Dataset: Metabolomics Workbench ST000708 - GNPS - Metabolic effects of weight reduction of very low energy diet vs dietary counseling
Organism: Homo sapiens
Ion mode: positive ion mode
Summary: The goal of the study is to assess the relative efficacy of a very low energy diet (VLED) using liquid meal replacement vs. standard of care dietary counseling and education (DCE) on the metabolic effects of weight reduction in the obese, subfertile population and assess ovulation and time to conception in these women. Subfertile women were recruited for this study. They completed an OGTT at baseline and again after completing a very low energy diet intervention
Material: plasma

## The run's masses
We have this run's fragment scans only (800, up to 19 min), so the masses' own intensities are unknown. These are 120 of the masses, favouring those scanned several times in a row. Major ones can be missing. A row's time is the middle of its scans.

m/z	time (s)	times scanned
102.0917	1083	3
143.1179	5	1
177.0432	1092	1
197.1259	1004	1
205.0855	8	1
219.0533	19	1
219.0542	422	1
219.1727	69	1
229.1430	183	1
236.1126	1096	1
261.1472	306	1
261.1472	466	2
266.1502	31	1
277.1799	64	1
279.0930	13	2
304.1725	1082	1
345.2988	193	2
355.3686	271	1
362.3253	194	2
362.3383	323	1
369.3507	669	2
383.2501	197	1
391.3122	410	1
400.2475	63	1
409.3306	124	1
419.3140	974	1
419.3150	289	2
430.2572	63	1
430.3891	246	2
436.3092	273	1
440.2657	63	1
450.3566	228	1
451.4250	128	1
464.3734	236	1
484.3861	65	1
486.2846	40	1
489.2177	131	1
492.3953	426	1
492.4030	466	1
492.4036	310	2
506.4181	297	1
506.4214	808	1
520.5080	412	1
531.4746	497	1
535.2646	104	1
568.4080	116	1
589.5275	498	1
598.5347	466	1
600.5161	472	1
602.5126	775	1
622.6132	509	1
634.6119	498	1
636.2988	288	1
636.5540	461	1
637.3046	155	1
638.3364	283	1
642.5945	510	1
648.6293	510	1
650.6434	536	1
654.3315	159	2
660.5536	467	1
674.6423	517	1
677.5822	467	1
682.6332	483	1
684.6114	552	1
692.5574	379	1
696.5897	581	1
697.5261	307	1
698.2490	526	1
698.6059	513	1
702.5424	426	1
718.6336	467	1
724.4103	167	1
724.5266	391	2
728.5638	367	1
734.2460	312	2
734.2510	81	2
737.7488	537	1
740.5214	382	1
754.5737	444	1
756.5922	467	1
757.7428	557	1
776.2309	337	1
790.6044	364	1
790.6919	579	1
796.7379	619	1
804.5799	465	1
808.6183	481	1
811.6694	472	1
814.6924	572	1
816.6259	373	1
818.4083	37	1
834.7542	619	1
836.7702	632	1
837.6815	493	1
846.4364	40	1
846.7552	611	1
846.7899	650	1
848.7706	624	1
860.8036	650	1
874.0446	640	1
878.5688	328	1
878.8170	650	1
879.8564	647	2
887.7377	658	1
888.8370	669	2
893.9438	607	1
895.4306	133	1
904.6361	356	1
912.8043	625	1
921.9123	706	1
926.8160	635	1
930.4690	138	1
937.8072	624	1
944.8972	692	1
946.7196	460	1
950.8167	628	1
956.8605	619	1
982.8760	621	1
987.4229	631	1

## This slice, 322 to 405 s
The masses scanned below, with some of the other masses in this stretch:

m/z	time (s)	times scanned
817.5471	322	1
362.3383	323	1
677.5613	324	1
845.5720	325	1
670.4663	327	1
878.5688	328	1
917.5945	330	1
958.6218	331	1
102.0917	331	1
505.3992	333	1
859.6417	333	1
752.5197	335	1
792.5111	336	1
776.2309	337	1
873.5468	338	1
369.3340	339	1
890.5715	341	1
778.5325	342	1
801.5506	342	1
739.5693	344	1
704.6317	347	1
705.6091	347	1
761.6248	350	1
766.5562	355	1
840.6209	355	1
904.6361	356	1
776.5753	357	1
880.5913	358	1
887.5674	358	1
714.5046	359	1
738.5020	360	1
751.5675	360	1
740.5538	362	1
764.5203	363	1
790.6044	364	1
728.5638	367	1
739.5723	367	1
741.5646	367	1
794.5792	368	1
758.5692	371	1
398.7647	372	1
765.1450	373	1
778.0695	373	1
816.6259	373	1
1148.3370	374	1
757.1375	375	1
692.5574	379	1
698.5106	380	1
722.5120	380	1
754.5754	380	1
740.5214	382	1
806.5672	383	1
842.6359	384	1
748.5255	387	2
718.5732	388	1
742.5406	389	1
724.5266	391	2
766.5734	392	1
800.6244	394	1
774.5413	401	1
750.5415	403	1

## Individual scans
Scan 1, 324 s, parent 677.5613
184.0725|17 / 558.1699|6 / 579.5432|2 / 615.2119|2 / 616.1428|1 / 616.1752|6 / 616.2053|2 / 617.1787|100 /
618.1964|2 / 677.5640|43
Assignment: Tentative composition C37H78N2O6P+. Much of the strong signal is not assigned to this ion.

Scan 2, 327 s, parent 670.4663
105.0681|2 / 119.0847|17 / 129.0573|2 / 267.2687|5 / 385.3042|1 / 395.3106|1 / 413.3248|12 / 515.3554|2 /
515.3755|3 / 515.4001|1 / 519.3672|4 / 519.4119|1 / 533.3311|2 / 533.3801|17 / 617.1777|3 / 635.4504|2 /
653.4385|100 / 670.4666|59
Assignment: Likely formula C40H60O7 ([M+NH4]+, ion C40H64NO7+).
Peak assignments: 119.0847 C9H11+; 267.2687 C18H35O+; 413.3248 C24H45O5+; 533.3801 C32H53O6+; 653.4385 C40H61O7+; 670.4666 precursor

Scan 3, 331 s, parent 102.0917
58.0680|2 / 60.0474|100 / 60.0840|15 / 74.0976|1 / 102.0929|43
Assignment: Tentative composition C5H12NO+. Much of the strong signal is not assigned to this ion.

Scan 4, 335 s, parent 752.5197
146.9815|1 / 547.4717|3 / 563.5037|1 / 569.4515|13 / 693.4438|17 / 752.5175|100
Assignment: Likely formula C40H76NO8P ([M+Na]+, ion C40H76NNaO8P+). Likely class: Glycerophospholipids.
Peak assignments: 146.9815 C2H5NaO4P+; 563.5037 C36H67O4+; 693.4438 C37H67NaO8P+; 752.5175 precursor

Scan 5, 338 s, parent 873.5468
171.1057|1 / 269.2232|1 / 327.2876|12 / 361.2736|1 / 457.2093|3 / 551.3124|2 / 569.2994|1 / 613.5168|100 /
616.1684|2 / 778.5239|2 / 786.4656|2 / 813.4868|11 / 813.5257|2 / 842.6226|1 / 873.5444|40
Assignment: Likely formula C46H81O13P ([M+H]+, ion C46H82O13P+).
Peak assignments: 327.2876 C20H39O3+; 613.5168 C40H69O4+; 813.4868 C43H74O12P+; 873.5444 precursor

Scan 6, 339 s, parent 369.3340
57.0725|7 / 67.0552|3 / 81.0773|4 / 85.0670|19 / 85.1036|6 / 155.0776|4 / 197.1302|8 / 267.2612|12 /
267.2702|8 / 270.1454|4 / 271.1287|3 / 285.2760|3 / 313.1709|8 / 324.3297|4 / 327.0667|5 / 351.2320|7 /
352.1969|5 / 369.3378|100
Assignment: Tentative composition C23H45O3+. This scan alone may not settle the call.

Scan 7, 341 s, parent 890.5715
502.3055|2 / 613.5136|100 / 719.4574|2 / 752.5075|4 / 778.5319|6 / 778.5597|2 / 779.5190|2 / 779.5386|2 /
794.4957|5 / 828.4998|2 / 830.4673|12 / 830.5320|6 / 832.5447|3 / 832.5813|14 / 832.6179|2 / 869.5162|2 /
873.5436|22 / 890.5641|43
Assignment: Appears at about the same time as scan 5, and the two masses fit one molecule, C46H81O13P, as [M+H]+ there and [M+NH4]+ here. Fragments are those of a phosphatidylinositol. Mass fits PI 37:4, C46H81O13P, as [M+NH4]+.
Peak assignments: 794.4957 C43H73NO10P+; 873.5436 C46H82O13P+; 890.5641 precursor

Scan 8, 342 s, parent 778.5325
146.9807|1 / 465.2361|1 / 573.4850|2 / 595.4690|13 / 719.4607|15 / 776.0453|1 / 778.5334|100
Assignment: Tentative composition C42H78NNaO8P+.
Peak assignments: 146.9807 C2H5NaO4P+; 719.4607 C39H69NaO8P+; 778.5334 precursor

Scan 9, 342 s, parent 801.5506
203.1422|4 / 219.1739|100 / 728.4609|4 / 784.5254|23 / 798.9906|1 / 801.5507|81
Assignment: Tentatively Irganox 3114, CC(C)(C)c1cc(Cn2c(=O)n(Cc3cc(C(C)(C)C)c(O)c(C(C)(C)C)c3)c(=O)n(Cc3cc(C(C)(C)C)c(O)c(C(C)(C)C)c3)c2=O)cc(C(C)(C)C)c1O (C48H69N3O6, [M+NH4]+).
Chance of each structure for C48H69N3O6 [M+NH4]+: Irganox 3114, CC(C)(C)c1cc(Cn2c(=O)n(Cc3cc(C(C)(C)C)c(O)c(C(C)(C)C)c3)c(=O)n(Cc3cc(C(C)(C)C)c(O)c(C(C)(C)C)c3)c2=O)cc(C(C)(C)C)c1O (0.66); other (0.34)
Peak assignments: 219.1739 C15H23O+; 784.5254 C48H70N3O6+; 801.5507 precursor

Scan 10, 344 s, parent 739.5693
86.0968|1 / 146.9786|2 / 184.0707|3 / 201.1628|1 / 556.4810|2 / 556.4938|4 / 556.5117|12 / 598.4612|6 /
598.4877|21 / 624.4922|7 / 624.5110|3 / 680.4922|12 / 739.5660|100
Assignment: Tentative composition C40H81N2NaO6P+. This scan alone may not settle the call.

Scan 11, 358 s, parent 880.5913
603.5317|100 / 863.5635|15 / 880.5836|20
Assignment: Likely formula C45H83O13P ([M+NH4]+, ion C45H87NO13P+). Likely class: Glycerophospholipids.
Peak assignments: 603.5317 C39H71O4+; 863.5635 C45H84O13P+; 880.5836 precursor

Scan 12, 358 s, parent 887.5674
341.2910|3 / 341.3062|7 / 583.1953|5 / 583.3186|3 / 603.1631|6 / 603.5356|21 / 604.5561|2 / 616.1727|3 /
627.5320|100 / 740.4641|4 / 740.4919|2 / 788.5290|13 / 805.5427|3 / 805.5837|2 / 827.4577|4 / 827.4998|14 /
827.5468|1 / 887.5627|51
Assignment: A weak lead: PI 38:4, C47H83O13P, [M+H]+.
Peak assignments: 341.3062 C21H41O3+; 603.5356 C39H71O4+; 627.5320 C41H71O4+; 887.5627 precursor

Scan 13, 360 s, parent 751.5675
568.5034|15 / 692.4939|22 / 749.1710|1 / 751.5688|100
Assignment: [M+Na]+ of SM 36:2;O2, C41H81N2O6P.
Peak assignments: 568.5034 C36H67NNaO2+; 692.4939 C38H72NNaO6P+; 751.5688 precursor

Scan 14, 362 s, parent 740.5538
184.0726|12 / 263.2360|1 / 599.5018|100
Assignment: The ion is C42H79NO7P+.
Peak assignments: 184.0726 C5H15NO4P+; 599.5018 C39H67O4+

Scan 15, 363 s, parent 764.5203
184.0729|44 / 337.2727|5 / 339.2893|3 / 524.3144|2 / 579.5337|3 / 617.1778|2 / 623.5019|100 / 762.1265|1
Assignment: The ion is C43H75NO8P+.
Peak assignments: 184.0729 C5H15NO4P+; 337.2727 C21H37O3+; 623.5019 C41H67O4+

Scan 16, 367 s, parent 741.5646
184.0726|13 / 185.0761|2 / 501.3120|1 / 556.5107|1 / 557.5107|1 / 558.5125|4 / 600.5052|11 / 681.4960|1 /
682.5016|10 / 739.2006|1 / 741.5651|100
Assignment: Tentative composition C42H79NO7P+. What was isolated is the M+1 isotope of that ion.

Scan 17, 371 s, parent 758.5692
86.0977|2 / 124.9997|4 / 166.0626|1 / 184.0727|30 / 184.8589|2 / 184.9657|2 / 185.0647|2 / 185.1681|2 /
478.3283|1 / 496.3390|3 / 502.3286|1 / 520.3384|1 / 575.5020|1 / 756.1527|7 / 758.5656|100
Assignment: PC 34:2, C42H80NO8P, [M+H]+; phosphatidylcholine by its class-specific fragments.
Peak assignments: 124.9997 C2H6O4P+; 184.0727 C5H15NO4P+; 496.3390 C24H51NO7P+; 502.3286 C26H49NO6P+; 575.5020 C37H67O4+; 758.5656 precursor

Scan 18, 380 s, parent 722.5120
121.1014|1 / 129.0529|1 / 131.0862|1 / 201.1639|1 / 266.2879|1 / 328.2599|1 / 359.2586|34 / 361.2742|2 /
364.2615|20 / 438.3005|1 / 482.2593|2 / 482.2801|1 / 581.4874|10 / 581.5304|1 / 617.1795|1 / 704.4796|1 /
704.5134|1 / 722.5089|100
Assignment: Likely formula C41H72NO7P ([M+H]+, ion C41H73NO7P+).
Peak assignments: 359.2586 C23H35O3+; 361.2742 C23H37O3+; 722.5089 precursor

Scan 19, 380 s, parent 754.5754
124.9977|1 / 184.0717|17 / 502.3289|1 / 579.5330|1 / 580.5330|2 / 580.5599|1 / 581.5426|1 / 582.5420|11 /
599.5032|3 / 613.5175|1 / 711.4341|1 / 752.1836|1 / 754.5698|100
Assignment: Tentative composition C43H81NO7P+.
Peak assignments: 502.3289 C26H49NO6P+; 579.5330 C37H71O4+; 582.5420 C36H72NO4+; 599.5032 C39H67O4+; 613.5175 C40H69O4+; 754.5698 precursor

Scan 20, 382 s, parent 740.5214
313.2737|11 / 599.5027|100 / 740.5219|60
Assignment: The ion is C41H75NO8P+.
Peak assignments: 313.2737 C19H37O3+; 599.5027 C39H67O4+; 740.5219 precursor

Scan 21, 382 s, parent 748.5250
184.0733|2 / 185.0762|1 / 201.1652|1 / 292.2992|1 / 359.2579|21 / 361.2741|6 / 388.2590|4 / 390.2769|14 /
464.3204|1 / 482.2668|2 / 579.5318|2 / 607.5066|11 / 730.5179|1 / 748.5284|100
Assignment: The ion is C43H75NO7P+. Likely class: Glycerophospholipids.
Peak assignments: 184.0733 C5H15NO4P+; 292.2992 C20H38N+; 359.2579 C23H35O3+; 361.2741 C23H37O3+; 388.2590 C20H39NO4P+; 482.2668 C25H41NO6P+; 579.5318 C37H71O4+; 607.5066 C41H67O3+; 730.5179 C43H73NO6P+; 748.5284 precursor

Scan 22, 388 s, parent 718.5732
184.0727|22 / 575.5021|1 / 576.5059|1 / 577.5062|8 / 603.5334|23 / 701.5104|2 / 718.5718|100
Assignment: [M+H]+ of PC O-32:1, C40H80NO7P (rule-based lipid annotation).
Peak assignments: 184.0727 C5H15NO4P+; 575.5021 C37H67O4+; 603.5334 C39H71O4+; 718.5718 precursor

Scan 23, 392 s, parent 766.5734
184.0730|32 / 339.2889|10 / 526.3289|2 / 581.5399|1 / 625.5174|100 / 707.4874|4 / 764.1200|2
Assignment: The ion is C44H81NO7P+.
Peak assignments: 184.0730 C5H15NO4P+; 339.2889 C21H39O3+

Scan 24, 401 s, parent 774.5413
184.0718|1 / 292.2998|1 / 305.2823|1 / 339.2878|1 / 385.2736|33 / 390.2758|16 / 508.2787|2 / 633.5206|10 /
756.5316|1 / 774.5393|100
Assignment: Likely formula C45H76NO7P ([M+H]+, ion C45H77NO7P+). Likely class: Glycerophospholipids.
Peak assignments: 385.2736 C25H37O3+; 390.2758 C20H41NO4P+; 508.2787 C27H43NO6P+; 774.5393 precursor

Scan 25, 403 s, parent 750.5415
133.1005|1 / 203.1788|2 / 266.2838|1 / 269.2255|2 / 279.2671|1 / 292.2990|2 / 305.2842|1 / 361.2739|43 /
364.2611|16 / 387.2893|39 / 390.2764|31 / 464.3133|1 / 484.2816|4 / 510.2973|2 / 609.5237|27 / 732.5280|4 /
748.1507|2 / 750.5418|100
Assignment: Likely formula C43H76NO7P ([M+H]+, ion C43H77NO7P+).
Peak assignments: 203.1788 C15H23+; 292.2990 C20H38N+; 361.2739 C23H37O3+; 387.2893 C25H39O3+; 484.2816 C25H43NO6P+; 510.2973 C27H45NO6P+; 609.5237 C41H69O3+; 732.5280 C43H75NO6P+; 750.5418 precursor

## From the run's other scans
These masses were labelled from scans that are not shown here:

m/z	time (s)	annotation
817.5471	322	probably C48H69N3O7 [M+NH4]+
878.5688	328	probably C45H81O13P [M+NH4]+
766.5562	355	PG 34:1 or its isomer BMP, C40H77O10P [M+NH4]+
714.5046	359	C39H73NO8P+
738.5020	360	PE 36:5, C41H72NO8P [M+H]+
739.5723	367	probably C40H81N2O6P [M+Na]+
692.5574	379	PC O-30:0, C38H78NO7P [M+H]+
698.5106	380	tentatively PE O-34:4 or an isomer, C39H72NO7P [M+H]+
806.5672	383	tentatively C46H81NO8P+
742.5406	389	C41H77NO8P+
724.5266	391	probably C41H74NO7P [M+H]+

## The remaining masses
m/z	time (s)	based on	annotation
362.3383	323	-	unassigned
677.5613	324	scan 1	tentatively C37H78N2O6P+ (the spectrum may be mixed)
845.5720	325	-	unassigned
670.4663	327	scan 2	probably C40H60O7 [M+NH4]+
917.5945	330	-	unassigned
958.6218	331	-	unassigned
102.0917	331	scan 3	tentatively C5H12NO+ (the spectrum may be mixed)
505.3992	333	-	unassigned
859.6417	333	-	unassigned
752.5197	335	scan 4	probably C40H76NO8P [M+Na]+
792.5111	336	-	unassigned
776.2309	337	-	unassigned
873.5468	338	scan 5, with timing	probably [M+H]+ of the molecule that gives 890.5715 (PI 37:4)
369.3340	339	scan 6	tentatively C23H45O3+
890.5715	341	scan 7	PI 37:4, C46H81O13P [M+NH4]+
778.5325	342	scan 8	tentatively C42H78NNaO8P+
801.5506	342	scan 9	tentatively Irganox 3114, C48H69N3O6 [M+NH4]+, usually a lab contaminant
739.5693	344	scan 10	tentatively C40H81N2NaO6P+
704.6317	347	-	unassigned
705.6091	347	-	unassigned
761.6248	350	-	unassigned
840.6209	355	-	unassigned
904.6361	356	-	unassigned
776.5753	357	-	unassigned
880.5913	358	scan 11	probably C45H83O13P [M+NH4]+
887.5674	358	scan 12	tentatively PI 38:4, C47H83O13P [M+H]+
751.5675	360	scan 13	SM 36:2;O2, C41H81N2O6P [M+Na]+
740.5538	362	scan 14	C42H79NO7P+
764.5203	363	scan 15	C43H75NO8P+
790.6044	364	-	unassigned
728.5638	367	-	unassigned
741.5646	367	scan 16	perhaps an isotope peak of C42H79NO7P+
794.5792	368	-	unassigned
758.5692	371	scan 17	PC 34:2, C42H80NO8P [M+H]+
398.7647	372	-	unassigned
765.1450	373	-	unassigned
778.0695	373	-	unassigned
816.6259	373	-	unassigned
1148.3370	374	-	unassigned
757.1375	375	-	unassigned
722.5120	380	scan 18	probably C41H72NO7P [M+H]+
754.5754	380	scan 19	tentatively C43H81NO7P+
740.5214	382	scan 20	C41H75NO8P+
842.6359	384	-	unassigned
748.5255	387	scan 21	C43H75NO7P+
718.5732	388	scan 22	PC O-32:1, C40H80NO7P [M+H]+
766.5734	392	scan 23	C44H81NO7P+
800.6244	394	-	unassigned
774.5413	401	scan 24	probably C45H76NO7P [M+H]+
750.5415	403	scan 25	probably C43H76NO7P [M+H]+

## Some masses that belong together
- At 341 s, 2 masses probably come from one molecule, PI 37:4 (C46H81O13P): 890.5715 [M+NH4]+ and 873.5468 [M+H]+.